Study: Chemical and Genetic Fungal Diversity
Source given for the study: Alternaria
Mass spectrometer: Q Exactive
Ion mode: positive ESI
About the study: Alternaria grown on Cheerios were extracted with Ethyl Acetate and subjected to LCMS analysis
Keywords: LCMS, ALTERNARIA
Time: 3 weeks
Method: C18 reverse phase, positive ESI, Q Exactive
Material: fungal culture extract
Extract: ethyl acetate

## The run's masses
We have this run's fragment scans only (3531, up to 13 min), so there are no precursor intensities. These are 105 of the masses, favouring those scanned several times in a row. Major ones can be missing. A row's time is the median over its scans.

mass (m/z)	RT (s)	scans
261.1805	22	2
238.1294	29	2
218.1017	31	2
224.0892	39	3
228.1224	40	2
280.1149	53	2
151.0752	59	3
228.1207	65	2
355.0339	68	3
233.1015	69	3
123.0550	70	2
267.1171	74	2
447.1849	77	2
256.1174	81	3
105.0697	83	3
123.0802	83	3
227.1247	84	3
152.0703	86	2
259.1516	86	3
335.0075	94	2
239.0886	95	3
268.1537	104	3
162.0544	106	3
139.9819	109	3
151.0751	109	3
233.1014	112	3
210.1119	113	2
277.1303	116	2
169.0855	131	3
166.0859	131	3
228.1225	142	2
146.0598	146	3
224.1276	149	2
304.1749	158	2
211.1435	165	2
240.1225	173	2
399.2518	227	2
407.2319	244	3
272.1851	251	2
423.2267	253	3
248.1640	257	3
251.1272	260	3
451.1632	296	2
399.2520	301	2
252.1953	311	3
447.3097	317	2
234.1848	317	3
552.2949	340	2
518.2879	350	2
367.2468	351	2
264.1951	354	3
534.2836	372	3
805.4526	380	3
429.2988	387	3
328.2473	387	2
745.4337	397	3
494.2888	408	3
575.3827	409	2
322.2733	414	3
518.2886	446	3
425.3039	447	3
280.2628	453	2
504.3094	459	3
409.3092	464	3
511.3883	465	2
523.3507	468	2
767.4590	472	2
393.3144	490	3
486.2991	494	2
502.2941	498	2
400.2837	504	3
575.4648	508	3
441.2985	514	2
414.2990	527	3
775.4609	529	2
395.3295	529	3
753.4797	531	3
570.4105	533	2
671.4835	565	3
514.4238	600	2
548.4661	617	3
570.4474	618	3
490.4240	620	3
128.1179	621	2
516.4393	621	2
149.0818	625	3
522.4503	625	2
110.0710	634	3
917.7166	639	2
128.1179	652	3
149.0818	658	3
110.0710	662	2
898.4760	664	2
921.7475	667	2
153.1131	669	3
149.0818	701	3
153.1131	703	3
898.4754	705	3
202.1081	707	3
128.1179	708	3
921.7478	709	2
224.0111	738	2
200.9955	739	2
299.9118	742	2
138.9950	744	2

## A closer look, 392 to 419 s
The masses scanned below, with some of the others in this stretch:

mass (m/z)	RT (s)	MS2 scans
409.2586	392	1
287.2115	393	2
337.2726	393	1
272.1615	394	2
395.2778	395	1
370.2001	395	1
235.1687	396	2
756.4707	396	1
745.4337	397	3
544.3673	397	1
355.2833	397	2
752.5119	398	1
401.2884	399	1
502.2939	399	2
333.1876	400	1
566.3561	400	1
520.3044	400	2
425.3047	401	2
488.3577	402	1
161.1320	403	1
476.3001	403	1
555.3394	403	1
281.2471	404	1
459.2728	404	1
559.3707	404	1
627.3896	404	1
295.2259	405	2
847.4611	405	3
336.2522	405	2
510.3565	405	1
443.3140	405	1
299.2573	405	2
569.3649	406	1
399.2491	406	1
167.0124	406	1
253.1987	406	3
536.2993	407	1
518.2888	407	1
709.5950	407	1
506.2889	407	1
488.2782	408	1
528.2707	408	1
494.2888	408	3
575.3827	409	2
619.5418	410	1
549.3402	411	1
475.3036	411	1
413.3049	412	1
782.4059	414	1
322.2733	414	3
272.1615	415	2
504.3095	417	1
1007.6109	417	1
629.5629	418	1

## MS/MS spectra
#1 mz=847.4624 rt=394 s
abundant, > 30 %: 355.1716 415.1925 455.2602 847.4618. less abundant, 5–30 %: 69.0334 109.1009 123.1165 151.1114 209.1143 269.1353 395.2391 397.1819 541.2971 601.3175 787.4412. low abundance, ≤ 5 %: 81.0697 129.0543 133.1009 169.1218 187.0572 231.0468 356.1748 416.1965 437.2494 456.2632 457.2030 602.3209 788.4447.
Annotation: Precursor loses C2H4O2 to 787.4412. Fragments with one fitting formula: 169.1218 C10H17O2+, 151.1114 C10H15O+, 133.1009 C10H13+, 129.0543 C6H9O3+, 123.1165 C9H15+, 109.1009 C8H13+, 81.0697 C6H9+, 69.0334 C4H5O+.

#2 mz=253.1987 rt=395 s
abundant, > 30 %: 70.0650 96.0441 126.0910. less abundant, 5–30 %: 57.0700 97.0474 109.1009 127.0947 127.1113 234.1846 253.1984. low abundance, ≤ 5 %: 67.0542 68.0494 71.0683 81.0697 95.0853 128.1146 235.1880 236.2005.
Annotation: Ion formula C15H26NO2+; adduct and structure open. What was isolated is the M+1 isotope of that ion.

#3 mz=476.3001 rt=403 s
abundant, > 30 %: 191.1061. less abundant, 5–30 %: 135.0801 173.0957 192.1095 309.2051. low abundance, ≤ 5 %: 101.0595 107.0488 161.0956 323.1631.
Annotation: [M+NH4]+ of C27H38O6, probably CCCCOCCOCC(O)COc1ccc(C(C)(C)c2ccc(OCC3CO3)cc2)cc1. Likely class: Benzene and substituted derivatives.
Peaks: 107.0488 C7H7O+ | 135.0801 C9H11O+ | 173.0957 C12H13O+ | 191.1061 C12H15O2+ (*C(C)(C)c1ccc(OCC2CO2)cc1) | 309.2051 C18H29O4+ (*C(C)(C)c1ccc(OCC(O)COCCOCCCC)cc1)
Structure candidates for C27H38O6 [M+NH4]+, most likely first: CCCCOCCOCC(O)COc1ccc(C(C)(C)c2ccc(OCC3CO3)cc2)cc1 (0.78) | other (0.22)

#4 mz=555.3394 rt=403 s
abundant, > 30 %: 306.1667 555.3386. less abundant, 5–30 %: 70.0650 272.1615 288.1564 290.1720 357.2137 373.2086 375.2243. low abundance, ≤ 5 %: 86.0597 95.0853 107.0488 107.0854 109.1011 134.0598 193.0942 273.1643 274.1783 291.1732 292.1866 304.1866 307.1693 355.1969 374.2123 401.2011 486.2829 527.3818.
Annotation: Ion formula probably C30H48N2NaO6+.
Peaks: 70.0650 C4H8N+ | 134.0598 C8H8NO+ | 272.1615 C15H23NNaO2+ | 288.1564 C15H23NNaO3+ | 290.1720 C15H25NNaO3+ | 304.1866 C16H27NNaO3+ | 306.1667 C15H25NNaO4+ | 357.2137 C19H30N2NaO3+ | 373.2086 C19H30N2NaO4+ | 375.2243 C19H32N2NaO4+ | 555.3386 C30H48N2NaO6+ (precursor)

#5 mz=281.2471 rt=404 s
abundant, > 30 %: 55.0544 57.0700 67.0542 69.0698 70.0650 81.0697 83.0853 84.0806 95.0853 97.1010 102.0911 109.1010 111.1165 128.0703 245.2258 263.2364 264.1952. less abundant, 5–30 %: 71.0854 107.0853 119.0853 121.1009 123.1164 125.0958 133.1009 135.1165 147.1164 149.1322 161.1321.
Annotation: Precursor loses H2O to 263.2364, 2 H2O to 245.2258. Fragments with one fitting formula: 149.1322 C11H17+, 135.1165 C10H15+, 125.0958 C8H13O+, 123.1164 C9H15+, 121.1009 C9H13+, 111.1165 C8H15+, 109.1010 C8H13+, 107.0853 C8H11+, 97.1010 C7H13+, 95.0853 C7H11+, 83.0853 C6H11+, 81.0697 C6H9+, 71.0854 C5H11+, 70.0650 C4H8N+, 69.0698 C5H9+, 67.0542 C5H7+, 57.0700 C4H9+, 55.0544 C4H7+.

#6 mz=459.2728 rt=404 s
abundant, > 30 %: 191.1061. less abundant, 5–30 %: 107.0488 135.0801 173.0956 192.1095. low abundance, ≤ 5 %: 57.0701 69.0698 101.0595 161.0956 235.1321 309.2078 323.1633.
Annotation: Comes out with scan 3, and together they fit one molecule, C27H38O6, as [M+NH4]+ there and [M+H]+ here. [M+H]+ of C27H38O6, probably CCCCOCCOCC(O)COc1ccc(C(C)(C)c2ccc(OCC3CO3)cc2)cc1. Likely class: Benzene and substituted derivatives.
Peaks: 107.0488 C7H7O+ | 135.0801 C9H11O+ | 173.0956 C12H13O+ | 191.1061 C12H15O2+ (*C(C)(C)c1ccc(OCC2CO2)cc1) | 235.1321 C14H19O3+
Structure candidates for C27H38O6 [M+H]+, most likely first: CCCCOCCOCC(O)COc1ccc(C(C)(C)c2ccc(OCC3CO3)cc2)cc1 (0.71) | other (0.29)

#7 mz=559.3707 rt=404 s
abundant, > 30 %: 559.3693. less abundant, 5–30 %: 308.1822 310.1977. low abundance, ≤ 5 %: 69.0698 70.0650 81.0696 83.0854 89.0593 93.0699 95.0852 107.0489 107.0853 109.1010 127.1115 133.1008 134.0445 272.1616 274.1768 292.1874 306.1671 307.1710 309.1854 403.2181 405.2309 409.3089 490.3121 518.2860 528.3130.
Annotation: Fragments with one fitting formula: 133.1008 C10H13+, 127.1115 C8H15O+, 109.1010 C8H13+, 107.0853 C8H11+, 107.0489 C7H7O+, 95.0852 C7H11+, 93.0699 C7H9+, 89.0593 C4H9O2+, 83.0854 C6H11+, 81.0696 C6H9+, 70.0650 C4H8N+, 69.0698 C5H9+.

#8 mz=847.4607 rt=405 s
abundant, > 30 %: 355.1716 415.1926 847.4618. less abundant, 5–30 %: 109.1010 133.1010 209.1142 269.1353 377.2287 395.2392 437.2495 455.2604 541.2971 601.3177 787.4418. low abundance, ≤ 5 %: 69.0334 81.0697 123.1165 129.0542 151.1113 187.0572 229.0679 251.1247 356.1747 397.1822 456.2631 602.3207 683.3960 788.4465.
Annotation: Precursor loses C2H4O2 to 787.4418. Fragments with one fitting formula: 151.1113 C10H15O+, 133.1010 C10H13+, 129.0542 C6H9O3+, 123.1165 C9H15+, 109.1010 C8H13+, 81.0697 C6H9+, 69.0334 C4H5O+.

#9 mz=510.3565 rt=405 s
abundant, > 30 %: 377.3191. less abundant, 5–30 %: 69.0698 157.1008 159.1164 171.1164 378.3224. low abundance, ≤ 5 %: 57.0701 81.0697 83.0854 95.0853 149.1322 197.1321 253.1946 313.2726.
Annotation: Ion formula probably C32H48NO4+.
Peaks: 69.0698 C5H9+ | 157.1008 C12H13+ | 159.1164 C12H15+ | 171.1164 C13H15+ | 377.3191 C28H41+

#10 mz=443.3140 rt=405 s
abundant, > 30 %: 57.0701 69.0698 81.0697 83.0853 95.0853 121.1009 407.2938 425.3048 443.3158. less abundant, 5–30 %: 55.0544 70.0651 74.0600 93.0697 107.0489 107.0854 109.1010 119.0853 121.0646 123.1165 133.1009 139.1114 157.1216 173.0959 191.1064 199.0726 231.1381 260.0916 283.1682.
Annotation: Precursor loses H2O to 425.3048, 2 H2O to 407.2938. Fragments with one fitting formula: 157.1216 C9H17O2+, 139.1114 C9H15O+, 133.1009 C10H13+, 123.1165 C9H15+, 121.1009 C9H13+, 121.0646 C8H9O+, 119.0853 C9H11+, 109.1010 C8H13+, 107.0854 C8H11+, 107.0489 C7H7O+, 95.0853 C7H11+, 93.0697 C7H9+, 83.0853 C6H11+, 81.0697 C6H9+, 74.0600 C3H8NO+, 70.0651 C4H8N+, 69.0698 C5H9+, 57.0701 C4H9+, 55.0544 C4H7+.

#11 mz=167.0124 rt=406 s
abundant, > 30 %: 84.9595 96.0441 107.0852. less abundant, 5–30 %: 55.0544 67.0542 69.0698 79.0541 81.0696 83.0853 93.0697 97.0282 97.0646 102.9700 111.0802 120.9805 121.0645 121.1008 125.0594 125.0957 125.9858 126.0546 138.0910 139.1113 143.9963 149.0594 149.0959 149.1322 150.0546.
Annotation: Ion formula probably C11H3O2+. Possibly formed in the source.

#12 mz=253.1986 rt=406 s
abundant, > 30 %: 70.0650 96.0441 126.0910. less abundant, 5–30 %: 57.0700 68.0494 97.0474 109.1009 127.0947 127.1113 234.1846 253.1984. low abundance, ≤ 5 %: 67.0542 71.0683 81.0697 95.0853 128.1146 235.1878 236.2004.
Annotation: Ion formula C15H26NO2+; adduct and structure open. What was isolated is the M+1 isotope of that ion.

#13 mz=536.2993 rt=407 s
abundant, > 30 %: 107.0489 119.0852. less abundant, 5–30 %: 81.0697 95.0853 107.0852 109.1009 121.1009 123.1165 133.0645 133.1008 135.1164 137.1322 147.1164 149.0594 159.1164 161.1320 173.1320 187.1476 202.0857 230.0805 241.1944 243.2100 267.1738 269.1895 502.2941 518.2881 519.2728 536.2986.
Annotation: Ion formula C32H42NO6+; adduct and structure open.
Peaks: 81.0697 C6H9+ | 95.0853 C7H11+ | 107.0489 C7H7O+ | 107.0852 C8H11+ | 109.1009 C8H13+ | 119.0852 C9H11+ | 121.1009 C9H13+ | 123.1165 C9H15+ | 133.0645 C9H9O+ | 133.1008 C10H13+ | 135.1164 C10H15+ | 137.1322 C10H17+ | 147.1164 C11H15+ | 149.0594 C9H9O2+ | 159.1164 C12H15+ | 161.1320 C12H17+ | 173.1320 C13H17+ | 187.1476 C14H19+ | 202.0857 C12H12NO2+ | 230.0805 C13H12NO3+ | 241.1944 C18H25+ | 243.2100 C18H27+ | 267.1738 C19H23O+ | 269.1895 C19H25O+ | 518.2881 C32H40NO5+ (H2O lost) | 519.2728 C32H39O6+ (NH3 lost) | 536.2986 C32H42NO6+ (precursor)

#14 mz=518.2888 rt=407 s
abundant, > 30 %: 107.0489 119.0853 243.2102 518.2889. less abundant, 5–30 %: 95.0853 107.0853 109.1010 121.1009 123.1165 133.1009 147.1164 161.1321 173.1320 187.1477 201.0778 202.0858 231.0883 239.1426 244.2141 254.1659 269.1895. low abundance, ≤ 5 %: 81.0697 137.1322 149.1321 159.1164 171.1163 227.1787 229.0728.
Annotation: Ion C32H40NO5+, likely [M+H]+ of C32H39NO5; structure open. A better scan would help confirm this.
Peaks: 81.0697 C6H9+ | 95.0853 C7H11+ | 107.0489 C7H7O+ | 107.0853 C8H11+ | 109.1010 C8H13+ | 119.0853 C9H11+ | 121.1009 C9H13+ | 123.1165 C9H15+ | 133.1009 C10H13+ | 137.1322 C10H17+ | 147.1164 C11H15+ | 149.1321 C11H17+ | 159.1164 C12H15+ | 161.1321 C12H17+ | 171.1163 C13H15+ | 173.1320 C13H17+ | 187.1477 C14H19+ | 201.0778 C12H11NO2+• | 202.0858 C12H12NO2+ | 227.1787 C17H23+ | 231.0883 C13H13NO3+• | 239.1426 C17H19O+ | 243.2102 C18H27+ | 254.1659 C18H22O+• | 269.1895 C19H25O+ | 518.2889 C32H40NO5+ (precursor)
Structure candidates for C32H39NO5 [M+H]+, most likely first: C=CC1(C)C=C(C)C2C3C(Oc4ccc(cc4)CC4(O)NC(=O)C5(OC45)C(=O)C31)C1C(C)CC(C)CC21C (0.17) | other (0.83)

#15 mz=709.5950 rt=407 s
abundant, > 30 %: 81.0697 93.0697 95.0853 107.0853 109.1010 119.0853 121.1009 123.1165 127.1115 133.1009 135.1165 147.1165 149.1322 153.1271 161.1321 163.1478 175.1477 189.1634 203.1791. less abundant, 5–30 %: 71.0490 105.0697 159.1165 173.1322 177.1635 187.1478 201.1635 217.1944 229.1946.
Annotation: Ranked ion formulas (unconfirmed): C43H81O7+ 0.85. Top candidate: [M+H]+ of C43H80O7. Under C43H81O7+: assigned ions: 229.1946 C17H25+, 217.1944 C16H25+, 203.1791 C15H23+, 201.1635 C15H21+, 189.1634 C14H21+, 187.1478 C14H19+, 177.1635 C13H21+, 175.1477 C13H19+, 173.1322 C13H17+, 163.1478 C12H19+, 161.1321 C12H17+, 159.1165 C12H15+, 153.1271 C10H17O+, 149.1322 C11H17+, 147.1165 C11H15+, 135.1165 C10H15+, 133.1009 C10H13+, 127.1115 C8H15O+, 123.1165 C9H15+, 121.1009 C9H13+, 119.0853 C9H11+, 109.1010 C8H13+, 107.0853 C8H11+, 105.0697 C8H9+, 95.0853 C7H11+, 93.0697 C7H9+, 81.0697 C6H9+, 71.0490 C4H7O+.

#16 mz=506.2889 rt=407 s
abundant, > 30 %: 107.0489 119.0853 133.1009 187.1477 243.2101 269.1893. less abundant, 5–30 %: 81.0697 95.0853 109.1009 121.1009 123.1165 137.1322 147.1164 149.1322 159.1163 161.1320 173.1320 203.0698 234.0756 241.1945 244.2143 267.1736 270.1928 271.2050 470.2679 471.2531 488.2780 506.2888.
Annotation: Ion formula probably C31H40NO5+. This ion alone may not settle the call.
Peaks: 81.0697 C6H9+ | 95.0853 C7H11+ | 107.0489 C7H7O+ | 109.1009 C8H13+ | 119.0853 C9H11+ | 121.1009 C9H13+ | 123.1165 C9H15+ | 133.1009 C10H13+ | 137.1322 C10H17+ | 147.1164 C11H15+ | 149.1322 C11H17+ | 159.1163 C12H15+ | 161.1320 C12H17+ | 173.1320 C13H17+ | 187.1477 C14H19+ | 203.0698 C12H11O3+ | 234.0756 C12H12NO4+ | 241.1945 C18H25+ | 243.2101 C18H27+ | 267.1736 C19H23O+ | 269.1893 C19H25O+ | 271.2050 C19H27O+ | 470.2679 C31H36NO3+ (2 H2O lost) | 471.2531 C31H35O4+ (H2O + NH3 lost) | 488.2780 C31H38NO4+ (H2O lost) | 506.2888 C31H40NO5+ (precursor)

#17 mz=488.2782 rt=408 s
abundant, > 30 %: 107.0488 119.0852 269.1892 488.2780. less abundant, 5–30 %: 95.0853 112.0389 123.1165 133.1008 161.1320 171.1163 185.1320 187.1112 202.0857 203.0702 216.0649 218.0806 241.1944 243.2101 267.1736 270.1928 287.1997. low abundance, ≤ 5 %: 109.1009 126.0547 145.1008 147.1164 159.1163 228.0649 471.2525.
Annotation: Ion formula C31H38NO4+; adduct and structure open.
Peaks: 95.0853 C7H11+ | 107.0488 C7H7O+ | 109.1009 C8H13+ | 112.0389 C5H6NO2+ | 119.0852 C9H11+ | 123.1165 C9H15+ | 126.0547 C6H8NO2+ | 133.1008 C10H13+ | 145.1008 C11H13+ | 147.1164 C11H15+ | 159.1163 C12H15+ | 161.1320 C12H17+ | 171.1163 C13H15+ | 185.1320 C14H17+ | 187.1112 C13H15O+ | 202.0857 C12H12NO2+ | 203.0702 C12H11O3+ | 216.0649 C12H10NO3+ | 218.0806 C12H12NO3+ | 228.0649 C13H10NO3+ | 241.1944 C18H25+ | 243.2101 C18H27+ | 267.1736 C19H23O+ | 269.1892 C19H25O+ | 287.1997 C19H27O2+ | 471.2525 C31H35O4+ (NH3 lost) | 488.2780 C31H38NO4+ (precursor)

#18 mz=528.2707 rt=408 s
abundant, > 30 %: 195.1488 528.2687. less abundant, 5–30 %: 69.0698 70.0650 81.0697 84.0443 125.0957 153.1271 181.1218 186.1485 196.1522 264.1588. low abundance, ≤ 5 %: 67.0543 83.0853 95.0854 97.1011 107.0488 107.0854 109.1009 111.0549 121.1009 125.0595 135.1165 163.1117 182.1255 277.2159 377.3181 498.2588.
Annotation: Fragments with one fitting formula: 163.1117 C11H15O+, 153.1271 C10H17O+, 135.1165 C10H15+, 125.0957 C8H13O+, 125.0595 C7H9O2+, 121.1009 C9H13+, 111.0549 C5H7N2O+, 109.1009 C8H13+, 107.0854 C8H11+, 107.0488 C7H7O+, 97.1011 C7H13+, 95.0854 C7H11+, 84.0443 C4H6NO+, 83.0853 C6H11+, 81.0697 C6H9+, 70.0650 C4H8N+, 69.0698 C5H9+, 67.0543 C5H7+.

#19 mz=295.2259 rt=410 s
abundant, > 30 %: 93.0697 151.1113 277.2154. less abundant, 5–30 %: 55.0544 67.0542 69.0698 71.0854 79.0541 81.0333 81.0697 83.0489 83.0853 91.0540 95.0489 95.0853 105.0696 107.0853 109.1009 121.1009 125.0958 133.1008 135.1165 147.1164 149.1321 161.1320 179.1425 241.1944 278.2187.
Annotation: A weak lead: FA 18:3;O, C18H30O3, [M+H]+.
Peaks: 55.0544 C4H7+ | 67.0542 C5H7+ | 69.0698 C5H9+ | 71.0854 C5H11+ | 79.0541 C6H7+ | 81.0333 C5H5O+ | 81.0697 C6H9+ | 83.0489 C5H7O+ | 83.0853 C6H11+ | 91.0540 C7H7+ | 93.0697 C7H9+ | 95.0489 C6H7O+ | 95.0853 C7H11+ | 105.0696 C8H9+ | 107.0853 C8H11+ | 109.1009 C8H13+ | 121.1009 C9H13+ | 125.0958 C8H13O+ | 133.1008 C10H13+ | 135.1165 C10H15+ | 147.1164 C11H15+ | 149.1321 C11H17+ | 151.1113 C10H15O+ | 161.1320 C12H17+ | 179.1425 C12H19O+ | 241.1944 C18H25+ (3 H2O lost) | 277.2154 C18H29O2+ (H2O lost)

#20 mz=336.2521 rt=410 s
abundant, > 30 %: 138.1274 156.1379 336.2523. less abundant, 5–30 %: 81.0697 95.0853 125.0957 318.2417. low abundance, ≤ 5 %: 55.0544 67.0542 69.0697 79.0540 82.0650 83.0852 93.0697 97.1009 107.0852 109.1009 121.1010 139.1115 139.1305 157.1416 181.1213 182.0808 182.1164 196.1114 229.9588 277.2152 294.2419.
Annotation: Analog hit: 1-[2-(hydroxymethyl)pyrrolidin-1-yl]-2-methyldec-8-ene-1,3-dione | CC=CCCCCC(=O)C(C)C(=O)N1CCCC1CO | [M+H]+ | delta +54.0470 | +C4H6. Ion C20H34NO3+, neutral C20H33NO3. The link is tentative.
Peaks: 55.0544 C4H7+ | 67.0542 C5H7+ | 69.0697 C5H9+ | 79.0540 C6H7+ | 81.0697 C6H9+ | 82.0650 C5H8N+ | 83.0852 C6H11+ | 95.0853 C7H11+ | 97.1009 C7H13+ | 107.0852 C8H11+ | 109.1009 C8H13+ | 121.1010 C9H13+ | 125.0957 C8H13O+ | 138.1274 C9H16N+ | 139.1115 C9H15O+ | 156.1379 C9H18NO+ | 181.1213 C11H17O2+ | 182.1164 C10H16NO2+ | 318.2417 C20H32NO2+ (H2O lost) | 336.2523 C20H34NO3+ (precursor)

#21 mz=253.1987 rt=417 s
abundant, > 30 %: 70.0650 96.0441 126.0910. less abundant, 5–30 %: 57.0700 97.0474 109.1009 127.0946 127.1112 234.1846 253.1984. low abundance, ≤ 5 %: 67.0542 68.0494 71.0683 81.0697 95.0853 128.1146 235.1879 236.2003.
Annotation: Ion formula C15H26NO2+; adduct and structure open. What was isolated is the M+1 isotope of that ion.

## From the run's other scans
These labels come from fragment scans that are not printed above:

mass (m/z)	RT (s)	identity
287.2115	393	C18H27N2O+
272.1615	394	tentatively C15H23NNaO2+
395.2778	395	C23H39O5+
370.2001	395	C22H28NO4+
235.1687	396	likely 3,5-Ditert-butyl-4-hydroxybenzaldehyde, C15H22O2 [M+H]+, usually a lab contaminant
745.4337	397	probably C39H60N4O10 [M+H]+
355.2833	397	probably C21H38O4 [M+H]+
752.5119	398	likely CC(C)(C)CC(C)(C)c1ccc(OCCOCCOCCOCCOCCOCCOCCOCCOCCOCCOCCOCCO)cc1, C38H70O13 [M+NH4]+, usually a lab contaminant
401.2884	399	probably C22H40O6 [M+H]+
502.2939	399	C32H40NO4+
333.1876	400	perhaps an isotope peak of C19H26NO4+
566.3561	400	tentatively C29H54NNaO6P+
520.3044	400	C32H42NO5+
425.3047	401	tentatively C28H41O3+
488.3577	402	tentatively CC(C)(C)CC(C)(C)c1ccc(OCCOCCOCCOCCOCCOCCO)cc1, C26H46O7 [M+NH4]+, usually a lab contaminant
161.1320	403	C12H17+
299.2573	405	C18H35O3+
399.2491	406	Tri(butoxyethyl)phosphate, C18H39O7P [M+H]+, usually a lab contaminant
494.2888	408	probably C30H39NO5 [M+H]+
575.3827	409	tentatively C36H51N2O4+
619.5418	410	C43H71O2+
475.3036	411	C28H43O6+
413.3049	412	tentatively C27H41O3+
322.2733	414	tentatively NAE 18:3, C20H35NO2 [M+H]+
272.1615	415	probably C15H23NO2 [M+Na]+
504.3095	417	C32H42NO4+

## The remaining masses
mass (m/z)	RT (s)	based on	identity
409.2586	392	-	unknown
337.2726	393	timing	probably [M+H-H2O]+ of the molecule that gives 355.2833 (C21H38O4)
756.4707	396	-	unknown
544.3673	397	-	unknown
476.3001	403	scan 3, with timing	probably [M+NH4]+ of the molecule that gives 459.2728 (C27H38O6), usually a lab contaminant
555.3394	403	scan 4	tentatively C30H48N2NaO6+
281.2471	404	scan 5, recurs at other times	unknown (perhaps background, or a peak's tail)
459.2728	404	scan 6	likely CCCCOCCOCC(O)COc1ccc(C(C)(C)c2ccc(OCC3CO3)cc2)cc1, C27H38O6 [M+H]+, usually a lab contaminant
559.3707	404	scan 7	unknown
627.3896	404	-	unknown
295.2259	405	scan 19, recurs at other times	tentatively FA 18:3;O, C18H30O3 [M+H]+ (perhaps background, or a peak's tail)
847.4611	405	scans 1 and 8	unknown
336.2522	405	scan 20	probably C20H33NO3 [M+H]+
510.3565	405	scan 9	tentatively C32H48NO4+
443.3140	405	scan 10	unknown
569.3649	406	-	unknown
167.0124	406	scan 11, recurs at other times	tentatively C11H3O2+ (perhaps background, or a peak's tail)
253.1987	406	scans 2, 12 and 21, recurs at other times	perhaps an isotope peak of C15H26NO2+ (perhaps background, or a peak's tail)
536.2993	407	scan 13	C32H42NO6+
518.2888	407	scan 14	probably C32H39NO5 [M+H]+
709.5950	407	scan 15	unknown
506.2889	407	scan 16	tentatively C31H40NO5+
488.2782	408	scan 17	C31H38NO4+
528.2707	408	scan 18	unknown
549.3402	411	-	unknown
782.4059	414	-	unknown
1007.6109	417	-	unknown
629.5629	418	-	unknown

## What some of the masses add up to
- At 397 s, 2 masses probably come from one molecule, C21H38O4: 355.2833 [M+H]+ and 337.2726 [M+H-H2O]+.
- At 404 s, 2 masses probably come from one molecule, likely CCCCOCCOCC(O)COc1ccc(C(C)(C)c2ccc(OCC3CO3)cc2)cc1 (C27H38O6), usually a lab contaminant: 459.2728 [M+H]+ and 476.3001 [M+NH4]+.